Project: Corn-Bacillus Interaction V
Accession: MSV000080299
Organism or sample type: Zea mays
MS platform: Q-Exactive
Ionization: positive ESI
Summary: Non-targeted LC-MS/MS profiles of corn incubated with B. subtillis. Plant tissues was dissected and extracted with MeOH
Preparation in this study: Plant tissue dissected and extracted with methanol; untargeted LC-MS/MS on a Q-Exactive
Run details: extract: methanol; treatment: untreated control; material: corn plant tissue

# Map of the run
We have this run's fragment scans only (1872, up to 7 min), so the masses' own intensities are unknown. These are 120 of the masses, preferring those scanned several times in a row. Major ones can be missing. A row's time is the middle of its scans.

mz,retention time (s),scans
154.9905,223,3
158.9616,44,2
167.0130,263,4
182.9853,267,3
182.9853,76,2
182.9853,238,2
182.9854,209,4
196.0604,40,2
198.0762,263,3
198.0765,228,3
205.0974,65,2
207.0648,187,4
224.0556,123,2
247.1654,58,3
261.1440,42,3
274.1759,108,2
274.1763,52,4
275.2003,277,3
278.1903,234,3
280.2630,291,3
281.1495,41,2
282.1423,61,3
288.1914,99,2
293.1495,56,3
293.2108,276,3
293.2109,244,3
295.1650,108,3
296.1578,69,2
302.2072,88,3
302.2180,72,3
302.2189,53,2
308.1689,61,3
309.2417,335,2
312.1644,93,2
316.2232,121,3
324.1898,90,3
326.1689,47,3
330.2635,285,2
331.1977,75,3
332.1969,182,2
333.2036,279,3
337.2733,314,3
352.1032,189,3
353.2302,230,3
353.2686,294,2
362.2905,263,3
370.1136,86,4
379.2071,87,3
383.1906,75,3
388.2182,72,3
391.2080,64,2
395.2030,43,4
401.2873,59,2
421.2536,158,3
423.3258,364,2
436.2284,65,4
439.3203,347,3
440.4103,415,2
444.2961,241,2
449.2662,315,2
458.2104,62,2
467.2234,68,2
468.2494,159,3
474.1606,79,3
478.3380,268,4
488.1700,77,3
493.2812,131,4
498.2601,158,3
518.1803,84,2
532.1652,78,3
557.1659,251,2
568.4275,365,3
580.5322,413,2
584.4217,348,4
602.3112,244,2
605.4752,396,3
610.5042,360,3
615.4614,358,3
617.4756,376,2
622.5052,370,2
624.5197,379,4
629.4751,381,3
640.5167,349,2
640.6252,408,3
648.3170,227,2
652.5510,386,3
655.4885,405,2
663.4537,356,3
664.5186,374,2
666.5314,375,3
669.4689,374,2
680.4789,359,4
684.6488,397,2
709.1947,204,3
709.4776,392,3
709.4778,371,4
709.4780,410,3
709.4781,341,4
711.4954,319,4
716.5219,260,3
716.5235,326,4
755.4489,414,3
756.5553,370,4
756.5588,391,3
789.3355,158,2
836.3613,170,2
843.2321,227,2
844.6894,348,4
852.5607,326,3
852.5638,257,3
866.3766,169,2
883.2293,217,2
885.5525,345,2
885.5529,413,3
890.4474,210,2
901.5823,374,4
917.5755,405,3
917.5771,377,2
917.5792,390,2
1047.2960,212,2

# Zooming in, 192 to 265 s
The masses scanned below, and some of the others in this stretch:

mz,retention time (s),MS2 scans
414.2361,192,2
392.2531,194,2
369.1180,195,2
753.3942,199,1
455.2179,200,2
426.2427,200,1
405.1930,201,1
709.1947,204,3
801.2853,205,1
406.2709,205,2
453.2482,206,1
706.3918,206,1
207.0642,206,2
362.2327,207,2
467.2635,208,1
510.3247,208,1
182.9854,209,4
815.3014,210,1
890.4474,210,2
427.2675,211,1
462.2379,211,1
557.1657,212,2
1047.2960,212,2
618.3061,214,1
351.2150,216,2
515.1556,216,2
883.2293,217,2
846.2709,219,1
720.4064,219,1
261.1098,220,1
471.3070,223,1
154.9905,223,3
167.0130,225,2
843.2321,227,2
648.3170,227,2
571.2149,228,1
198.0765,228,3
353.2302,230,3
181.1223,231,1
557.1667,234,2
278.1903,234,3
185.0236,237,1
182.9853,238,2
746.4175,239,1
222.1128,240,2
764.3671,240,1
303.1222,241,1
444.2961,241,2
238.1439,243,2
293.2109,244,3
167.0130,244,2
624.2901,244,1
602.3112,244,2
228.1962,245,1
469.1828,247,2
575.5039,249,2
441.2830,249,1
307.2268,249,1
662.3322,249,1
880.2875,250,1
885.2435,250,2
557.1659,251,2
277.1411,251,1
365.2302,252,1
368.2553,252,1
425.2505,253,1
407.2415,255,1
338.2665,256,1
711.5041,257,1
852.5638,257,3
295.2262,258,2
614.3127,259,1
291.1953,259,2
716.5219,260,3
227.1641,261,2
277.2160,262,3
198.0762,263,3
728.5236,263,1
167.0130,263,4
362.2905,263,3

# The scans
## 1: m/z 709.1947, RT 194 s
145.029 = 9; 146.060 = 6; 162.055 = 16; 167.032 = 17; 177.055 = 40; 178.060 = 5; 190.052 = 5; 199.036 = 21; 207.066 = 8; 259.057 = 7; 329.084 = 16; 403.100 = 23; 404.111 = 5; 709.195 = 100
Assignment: [M+Na]+ of C30H38O18; a weak lead is COc1cc(C=CC(=O)OC2C(O)C(CO)OC2(COC(C)=O)OC2OC(COC(C)=O)C(O)C(OC(C)=O)C2OC(C)=O)ccc1O or something close to it. Estimated probability 0.51. Likely class: Carboxylic acids and derivatives.
Assigned peaks:
- 145.029 = C9H5O2+
- 167.032 = C6H8NaO4+
- 177.055 = C10H9O3+
- 199.036 = C10H8NaO3+
- 207.066 = C11H11O4+
- 259.057 = C12H12NaO5+
- 329.084 = C12H18NaO9+
- 403.100 = C18H20NaO9+
- 404.111 = C20H20O9+•
- 709.195 = C30H38NaO18+ (precursor)

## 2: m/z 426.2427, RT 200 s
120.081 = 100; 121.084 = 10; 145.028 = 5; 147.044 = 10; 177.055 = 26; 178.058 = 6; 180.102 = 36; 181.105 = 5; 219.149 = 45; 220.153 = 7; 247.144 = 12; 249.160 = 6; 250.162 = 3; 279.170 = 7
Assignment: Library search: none. Formula candidates: C21H36N3O4S+ 0.08. By mass alone: 120.081 C8H10N+. Commonly read as 120.081 (phenylalanine immonium), though other structures fit.

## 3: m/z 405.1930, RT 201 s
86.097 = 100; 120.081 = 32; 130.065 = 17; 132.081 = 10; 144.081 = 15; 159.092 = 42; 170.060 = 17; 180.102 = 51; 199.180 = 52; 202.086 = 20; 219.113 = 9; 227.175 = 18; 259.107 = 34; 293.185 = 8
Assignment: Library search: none. Formula candidates: C23H25N4O3+ 0.08. By mass alone: 159.092 C10H11N2+, 144.081 C10H10N+, 132.081 C9H10N+, 130.065 C9H8N+, 120.081 C8H10N+, 86.097 C5H12N+. Commonly read as 159.092 (tryptophan immonium), 130.065 (indole methylene), 120.081 (phenylalanine immonium), though other structures fit.

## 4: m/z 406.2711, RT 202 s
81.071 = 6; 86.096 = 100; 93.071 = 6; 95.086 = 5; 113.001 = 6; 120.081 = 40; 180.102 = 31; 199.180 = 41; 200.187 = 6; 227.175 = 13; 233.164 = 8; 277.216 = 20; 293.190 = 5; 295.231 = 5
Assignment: C22H36N3O4+; most likely C22H35N3O4 as [M+H]+. No structure assigned. Estimated probability 0.95.
Assigned peaks:
- 81.071 = C6H9+
- 86.096 = C5H12N+
- 93.071 = C7H9+
- 95.086 = C7H11+
- 120.081 = C8H10N+
- 180.102 = C10H14NO2+
- 199.180 = C11H23N2O+
- 227.175 = C12H23N2O2+
- 233.164 = C14H21N2O+
- 277.216 = C18H29O2+
- 293.190 = C21H25O+
Structure candidates for C22H35N3O4 [M+H]+, most likely first:
- COC(=O)C(Cc1ccccc1)NC(=O)C(CC(C)C)NC(=O)C(N)CC(C)C (in silico): 19%
- not listed: 81%

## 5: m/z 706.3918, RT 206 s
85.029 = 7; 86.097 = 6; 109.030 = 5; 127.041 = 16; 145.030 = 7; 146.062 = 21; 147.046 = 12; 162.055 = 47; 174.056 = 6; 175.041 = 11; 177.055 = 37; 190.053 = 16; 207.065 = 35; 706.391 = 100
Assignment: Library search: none. Formula: undetermined. By mass alone: 86.097 C5H12N+, 85.029 C4H5O2+.

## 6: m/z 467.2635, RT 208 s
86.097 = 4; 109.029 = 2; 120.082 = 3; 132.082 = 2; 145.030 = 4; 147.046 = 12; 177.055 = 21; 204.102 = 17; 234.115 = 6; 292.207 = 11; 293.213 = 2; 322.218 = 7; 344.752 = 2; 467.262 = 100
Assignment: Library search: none. Formula: undetermined. By mass alone: 120.082 C8H10N+, 109.029 C6H5O2+, 86.097 C5H12N+. Commonly read as 86.097 (leucine or isoleucine immonium), though other structures fit.

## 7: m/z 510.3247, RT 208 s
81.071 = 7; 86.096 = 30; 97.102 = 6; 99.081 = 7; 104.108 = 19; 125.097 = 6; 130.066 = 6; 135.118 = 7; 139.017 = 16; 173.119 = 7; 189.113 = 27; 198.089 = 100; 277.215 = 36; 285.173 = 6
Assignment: Ion formula C22H49NNaO10+; adduct and structure open. Another ion of the same compound would help confirm this. Estimated probability 0.94.
Assigned peaks:
- 81.071 = C6H9+
- 86.096 = C5H12N+
- 97.102 = C7H13+
- 99.081 = C6H11O+
- 130.066 = C9H8N+
- 135.118 = C10H15+
- 189.113 = C9H17O4+

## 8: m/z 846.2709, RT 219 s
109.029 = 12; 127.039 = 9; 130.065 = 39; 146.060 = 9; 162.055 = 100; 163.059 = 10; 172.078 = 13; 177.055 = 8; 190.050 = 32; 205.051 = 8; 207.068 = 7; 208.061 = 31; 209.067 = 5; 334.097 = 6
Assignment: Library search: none. Formula: undetermined. By mass alone: 130.065 C9H8N+, 109.029 C6H5O2+. Commonly read as 130.065 (indole methylene), though other structures fit.

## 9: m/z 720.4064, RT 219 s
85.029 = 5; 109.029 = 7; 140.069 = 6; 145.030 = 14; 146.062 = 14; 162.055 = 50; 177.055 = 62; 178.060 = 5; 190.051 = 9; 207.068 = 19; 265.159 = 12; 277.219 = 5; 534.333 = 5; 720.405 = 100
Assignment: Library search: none. Formula: undetermined. By mass alone: 109.029 C6H5O2+, 85.029 C4H5O2+.

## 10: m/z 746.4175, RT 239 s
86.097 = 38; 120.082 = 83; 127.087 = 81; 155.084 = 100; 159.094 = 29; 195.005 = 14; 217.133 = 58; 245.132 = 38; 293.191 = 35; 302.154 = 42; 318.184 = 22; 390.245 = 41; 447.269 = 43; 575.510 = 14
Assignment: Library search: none. Formula: undetermined. By mass alone: 86.097 C5H12N+. Commonly read as 86.097 (leucine or isoleucine immonium), though other structures fit.

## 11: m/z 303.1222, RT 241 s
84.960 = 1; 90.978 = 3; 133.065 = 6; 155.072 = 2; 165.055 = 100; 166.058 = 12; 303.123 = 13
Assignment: C17H19O5+; most likely C17H18O5 as [M+H]+. No structure assigned. Estimated probability 0.83.
Assigned peaks:
- 133.065 = C9H9O+
- 165.055 = C9H9O3+
- 303.123 = C17H19O5+ (precursor)

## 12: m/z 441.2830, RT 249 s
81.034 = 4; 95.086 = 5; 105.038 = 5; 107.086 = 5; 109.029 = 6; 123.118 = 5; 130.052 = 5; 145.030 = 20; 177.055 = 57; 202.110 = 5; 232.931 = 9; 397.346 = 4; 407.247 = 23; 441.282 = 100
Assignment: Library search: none. Formula: undetermined. By mass alone: 107.086 C8H11+, 95.086 C7H11+, 81.034 C5H5O+.

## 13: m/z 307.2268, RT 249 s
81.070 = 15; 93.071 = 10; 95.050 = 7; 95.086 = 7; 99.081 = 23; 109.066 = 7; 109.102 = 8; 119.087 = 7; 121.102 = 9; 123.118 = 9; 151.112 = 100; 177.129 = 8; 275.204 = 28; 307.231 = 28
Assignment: Ion formula C19H31O3+; adduct and structure open. This scan alone may not settle the call. Estimated probability 0.95.
Assigned peaks:
- 81.070 = C6H9+
- 93.071 = C7H9+
- 95.050 = C6H7O+
- 95.086 = C7H11+
- 109.066 = C7H9O+
- 119.087 = C9H11+
- 151.112 = C10H15O+
Structure candidates for C19H30O3 [M+H]+, most likely first:
- CCC=CCC1C(=O)C=CC1CCCCCCCC(=O)OC: 11%
- not listed: 89%

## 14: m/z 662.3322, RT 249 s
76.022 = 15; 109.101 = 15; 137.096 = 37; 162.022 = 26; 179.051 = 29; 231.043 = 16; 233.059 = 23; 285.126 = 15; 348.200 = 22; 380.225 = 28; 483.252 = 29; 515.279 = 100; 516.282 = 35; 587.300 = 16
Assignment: Best ion formula, uncertain: C30H52N3O11S+. Estimated probability 0.77.
Assigned peaks:
- 76.022 = C2H6NS+
- 109.101 = C8H13+
- 137.096 = C9H13O+
- 162.022 = C5H8NO3S+
- 179.051 = C8H9N3S+•
- 380.225 = C21H34NO3S+
- 515.279 = C25H43N2O7S+
- 587.300 = C28H47N2O9S+

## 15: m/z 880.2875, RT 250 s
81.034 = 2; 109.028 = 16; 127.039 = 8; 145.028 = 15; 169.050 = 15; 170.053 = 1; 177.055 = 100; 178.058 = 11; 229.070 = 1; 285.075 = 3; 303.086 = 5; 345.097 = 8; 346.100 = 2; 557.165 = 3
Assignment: [M+NH4]+ of C40H46O21; a weak lead is COc1cc(C=CC(=O)OCC2OC(COC(C)=O)(OC3OC(COC(C)=O)C(O)C(OC(C)=O)C3OC(C)=O)C(OC(=O)C=Cc3ccc(O)c(OC)c3)C2O)ccc1O or something close to it. Estimated probability 0.53. Likely class: Carboxylic acids and derivatives.
Assigned peaks:
- 109.028 = C6H5O2+
- 127.039 = C6H7O3+
- 145.028 = C9H5O2+
- 169.050 = C8H9O4+
- 177.055 = C10H9O3+
- 303.086 = C16H15O6+
- 345.097 = C18H17O7+

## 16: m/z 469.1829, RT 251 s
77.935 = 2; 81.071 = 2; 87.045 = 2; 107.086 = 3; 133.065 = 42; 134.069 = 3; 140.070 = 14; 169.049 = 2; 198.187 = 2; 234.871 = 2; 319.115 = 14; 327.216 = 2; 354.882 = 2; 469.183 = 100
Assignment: Best ion formula, uncertain: C24H30NaO8+. Estimated probability 0.54.
Assigned peaks:
- 87.045 = C4H7O2+
- 107.086 = C8H11+
- 133.065 = C9H9O+
- 169.049 = C8H9O4+
- 319.115 = C15H20NaO6+
- 469.183 = C24H30NaO8+ (precursor)

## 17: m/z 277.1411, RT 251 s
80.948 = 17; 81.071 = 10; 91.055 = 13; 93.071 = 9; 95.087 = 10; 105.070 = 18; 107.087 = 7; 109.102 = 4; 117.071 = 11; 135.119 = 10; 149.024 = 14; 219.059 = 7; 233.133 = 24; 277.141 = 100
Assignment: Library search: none. Formula: undetermined. By mass alone: 109.102 C8H13+, 105.070 C8H9+, 91.055 C7H7+. Commonly read as 91.055 (benzyl or tropylium), though other structures fit.

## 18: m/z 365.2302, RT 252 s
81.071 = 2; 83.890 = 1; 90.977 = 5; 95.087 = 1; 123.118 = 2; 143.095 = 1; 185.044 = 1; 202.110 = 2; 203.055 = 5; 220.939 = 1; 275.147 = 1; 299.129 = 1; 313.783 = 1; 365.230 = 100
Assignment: Ion formula C21H33O5+; adduct and structure open. This scan alone may not settle the call.

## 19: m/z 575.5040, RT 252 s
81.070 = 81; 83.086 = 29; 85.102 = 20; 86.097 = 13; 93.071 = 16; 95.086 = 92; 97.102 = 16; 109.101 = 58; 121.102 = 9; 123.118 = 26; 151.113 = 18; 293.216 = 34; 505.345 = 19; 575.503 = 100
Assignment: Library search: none. Formula: undetermined. By mass alone: 109.101 C8H13+, 95.086 C7H11+, 93.071 C7H9+, 86.097 C5H12N+, 85.102 C6H13+, 83.086 C6H11+, 81.070 C6H9+.

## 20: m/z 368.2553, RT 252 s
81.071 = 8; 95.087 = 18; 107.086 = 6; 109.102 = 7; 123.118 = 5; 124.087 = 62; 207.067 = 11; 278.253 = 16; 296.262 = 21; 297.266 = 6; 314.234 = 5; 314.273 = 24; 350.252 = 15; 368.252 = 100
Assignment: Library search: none. Formula: undetermined. By mass alone: 123.118 C9H15+, 109.102 C8H13+, 107.086 C8H11+, 81.071 C6H9+.

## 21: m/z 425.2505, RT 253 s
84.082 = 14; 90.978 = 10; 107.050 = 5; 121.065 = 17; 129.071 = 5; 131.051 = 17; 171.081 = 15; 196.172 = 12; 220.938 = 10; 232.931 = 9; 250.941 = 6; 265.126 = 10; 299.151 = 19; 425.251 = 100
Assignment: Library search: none. Formula: undetermined. By mass alone: 129.071 C10H9+, 121.065 C8H9O+, 107.050 C7H7O+, 84.082 C5H10N+. Commonly read as 84.082 (lysine or pipecolate immonium), though other structures fit.

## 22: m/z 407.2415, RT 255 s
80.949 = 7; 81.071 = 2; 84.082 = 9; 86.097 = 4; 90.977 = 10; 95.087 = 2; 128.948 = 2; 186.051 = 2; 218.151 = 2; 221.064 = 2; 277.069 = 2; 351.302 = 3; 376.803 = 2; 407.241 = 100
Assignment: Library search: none. Formula: undetermined. By mass alone: 86.097 C5H12N+, 84.082 C5H10N+, 81.071 C6H9+. Commonly read as 86.097 (leucine or isoleucine immonium), 84.082 (lysine or pipecolate immonium), though other structures fit.

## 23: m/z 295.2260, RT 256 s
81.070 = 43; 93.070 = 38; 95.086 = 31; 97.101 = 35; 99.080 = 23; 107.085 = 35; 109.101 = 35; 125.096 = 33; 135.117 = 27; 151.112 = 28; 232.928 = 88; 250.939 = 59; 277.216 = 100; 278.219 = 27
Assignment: Best ion formula, uncertain: C18H31O3+. Estimated probability 0.56.
Assigned peaks:
- 81.070 = C6H9+
- 93.070 = C7H9+
- 95.086 = C7H11+
- 97.101 = C7H13+
- 99.080 = C6H11O+
- 107.085 = C8H11+
- 109.101 = C8H13+
- 125.096 = C8H13O+
- 135.117 = C10H15+
- 151.112 = C10H15O+
- 277.216 = C18H29O2+

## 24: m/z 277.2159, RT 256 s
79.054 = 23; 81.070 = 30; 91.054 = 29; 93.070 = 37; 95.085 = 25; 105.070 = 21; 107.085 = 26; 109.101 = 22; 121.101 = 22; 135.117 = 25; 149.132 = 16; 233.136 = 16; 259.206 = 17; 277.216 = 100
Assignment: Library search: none. Formula: undetermined. Losses from the precursor: H2O to 259.206. By mass alone: 149.132 C11H17+, 135.117 C10H15+, 121.101 C9H13+, 109.101 C8H13+, 107.085 C8H11+, 105.070 C8H9+, 95.085 C7H11+, 93.070 C7H9+, 91.054 C7H7+, 81.070 C6H9+, 79.054 C6H7+. Commonly read as 91.054 (benzyl or tropylium), though other structures fit.

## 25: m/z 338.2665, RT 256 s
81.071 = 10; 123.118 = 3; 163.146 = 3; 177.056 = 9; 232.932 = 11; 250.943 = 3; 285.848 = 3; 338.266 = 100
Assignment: Ion formula C18H37NNaO3+; adduct and structure open. Another ion of the same compound would help confirm this.

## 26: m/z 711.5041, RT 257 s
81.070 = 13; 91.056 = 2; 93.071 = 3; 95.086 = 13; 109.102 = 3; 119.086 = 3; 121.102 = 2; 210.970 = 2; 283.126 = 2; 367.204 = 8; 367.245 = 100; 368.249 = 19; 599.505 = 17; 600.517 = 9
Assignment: A weak lead: FA 19:1;O3, C19H36O5, [2M+Na]+. Another ion of the same compound would help confirm this. Estimated probability 0.54.
Assigned peaks:
- 81.070 = C6H9+
- 95.086 = C7H11+
- 367.245 = C19H36NaO5+
- 599.505 = C37H68NaO4+

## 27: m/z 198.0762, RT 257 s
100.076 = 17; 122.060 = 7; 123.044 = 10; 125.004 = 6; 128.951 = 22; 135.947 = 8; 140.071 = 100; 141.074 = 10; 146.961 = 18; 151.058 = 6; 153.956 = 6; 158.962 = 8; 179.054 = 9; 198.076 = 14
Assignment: Best ion formula, uncertain: C9H12NO4+. Estimated probability 0.60.
Assigned peaks:
- 100.076 = C5H10NO+
- 122.060 = C7H8NO+
- 123.044 = C7H7O2+
- 140.071 = C7H10NO2+
- 198.076 = C9H12NO4+ (precursor)

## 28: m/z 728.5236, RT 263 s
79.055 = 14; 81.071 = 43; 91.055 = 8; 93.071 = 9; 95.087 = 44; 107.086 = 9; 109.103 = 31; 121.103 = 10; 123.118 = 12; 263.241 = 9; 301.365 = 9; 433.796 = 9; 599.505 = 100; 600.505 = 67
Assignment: Best ion formula, uncertain: C40H75NO8P+. This scan alone may not settle the call. Estimated probability 0.77.
Assigned peaks:
- 79.055 = C6H7+
- 91.055 = C7H7+
- 107.086 = C8H11+
- 599.505 = C39H67O4+

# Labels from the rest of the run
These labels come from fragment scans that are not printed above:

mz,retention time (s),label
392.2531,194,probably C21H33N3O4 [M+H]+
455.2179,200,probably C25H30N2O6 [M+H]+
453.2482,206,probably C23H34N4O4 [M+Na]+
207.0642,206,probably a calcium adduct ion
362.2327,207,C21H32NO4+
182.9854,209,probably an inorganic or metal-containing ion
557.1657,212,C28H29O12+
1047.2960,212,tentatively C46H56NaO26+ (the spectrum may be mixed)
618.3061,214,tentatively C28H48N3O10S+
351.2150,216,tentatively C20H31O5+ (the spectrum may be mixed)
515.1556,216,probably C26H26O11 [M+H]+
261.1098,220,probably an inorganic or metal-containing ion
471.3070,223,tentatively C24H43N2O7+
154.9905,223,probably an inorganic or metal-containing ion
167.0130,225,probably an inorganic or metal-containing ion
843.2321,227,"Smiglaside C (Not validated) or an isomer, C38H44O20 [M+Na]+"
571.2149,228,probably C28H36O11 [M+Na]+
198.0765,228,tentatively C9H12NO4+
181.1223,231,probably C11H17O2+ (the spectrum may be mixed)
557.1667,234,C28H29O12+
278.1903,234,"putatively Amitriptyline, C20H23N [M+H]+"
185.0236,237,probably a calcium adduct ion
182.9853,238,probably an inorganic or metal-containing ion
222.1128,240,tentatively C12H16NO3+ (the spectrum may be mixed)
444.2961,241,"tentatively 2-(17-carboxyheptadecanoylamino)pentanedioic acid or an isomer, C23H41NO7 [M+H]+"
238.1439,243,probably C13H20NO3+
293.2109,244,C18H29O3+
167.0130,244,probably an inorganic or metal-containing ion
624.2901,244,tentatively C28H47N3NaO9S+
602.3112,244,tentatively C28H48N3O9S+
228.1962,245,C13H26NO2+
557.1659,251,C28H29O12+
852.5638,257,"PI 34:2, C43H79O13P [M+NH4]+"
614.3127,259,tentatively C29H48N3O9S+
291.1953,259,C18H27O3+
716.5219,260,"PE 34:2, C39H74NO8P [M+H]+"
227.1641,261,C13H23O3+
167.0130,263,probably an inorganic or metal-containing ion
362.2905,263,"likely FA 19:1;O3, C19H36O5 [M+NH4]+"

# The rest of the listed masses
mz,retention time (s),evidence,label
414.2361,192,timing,probably [M+Na]+ of the molecule that gives 392.2531 (C21H33N3O4)
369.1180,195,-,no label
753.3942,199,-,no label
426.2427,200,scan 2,no label
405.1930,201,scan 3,no label
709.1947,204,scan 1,"tentatively COc1cc(C=CC(=O)OC2C(O)C(CO)OC2(COC(C)=O)OC2OC(COC(C)=O)C(O)C(OC(C)=O)C2OC(C)=O)ccc1O or an isomer, C30H38O18 [M+Na]+"
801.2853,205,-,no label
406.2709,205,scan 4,probably C22H35N3O4 [M+H]+
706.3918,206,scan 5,no label
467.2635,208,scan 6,no label
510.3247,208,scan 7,probably C22H49NNaO10+
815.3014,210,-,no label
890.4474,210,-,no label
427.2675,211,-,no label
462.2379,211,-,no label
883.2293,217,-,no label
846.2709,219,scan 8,no label
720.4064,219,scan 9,no label
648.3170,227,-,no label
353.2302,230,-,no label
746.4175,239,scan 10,no label
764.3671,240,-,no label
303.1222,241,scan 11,probably C17H18O5 [M+H]+
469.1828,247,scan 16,tentatively C24H30NaO8+
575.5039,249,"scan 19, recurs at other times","no label (perhaps background, or a peak's tail)"
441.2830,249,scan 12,no label
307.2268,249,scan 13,probably C19H31O3+
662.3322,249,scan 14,tentatively C30H52N3O11S+
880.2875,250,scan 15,"tentatively COc1cc(C=CC(=O)OCC2OC(COC(C)=O)(OC3OC(COC(C)=O)C(O)C(OC(C)=O)C3OC(C)=O)C(OC(=O)C=Cc3ccc(O)c(OC)c3)C2O)ccc1O or an isomer, C40H46O21 [M+NH4]+"
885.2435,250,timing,probably [M+Na]+ of the molecule that gives 880.2875 (C40H46O21)
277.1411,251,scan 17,no label
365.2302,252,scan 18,probably C21H33O5+
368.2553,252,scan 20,no label
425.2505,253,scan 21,no label
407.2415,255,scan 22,no label
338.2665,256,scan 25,probably C18H37NNaO3+
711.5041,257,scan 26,"tentatively FA 19:1;O3, C19H36O5 [2M+Na]+"
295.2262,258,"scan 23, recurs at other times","tentatively C18H31O3+ (perhaps background, or a peak's tail)"
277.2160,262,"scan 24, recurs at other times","no label (perhaps background, or a peak's tail)"
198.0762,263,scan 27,tentatively C9H12NO4+
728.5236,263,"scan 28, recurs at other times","tentatively C40H75NO8P+ (perhaps background, or a peak's tail)"

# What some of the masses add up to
- At 194 s, 2 masses probably come from one molecule, C21H33N3O4: 392.2531 [M+H]+ and 414.2361 [M+Na]+.
- At 250 s, 2 masses probably come from one molecule, tentatively COc1cc(C=CC(=O)OCC2OC(COC(C)=O)(OC3OC(COC(C)=O)C(O)C(OC(C)=O)C3OC(C)=O)C(OC(=O)C=Cc3ccc(O)c(OC)c3)C2O)ccc1O or an isomer (C40H46O21): 880.2875 [M+NH4]+ and 885.2435 [M+Na]+.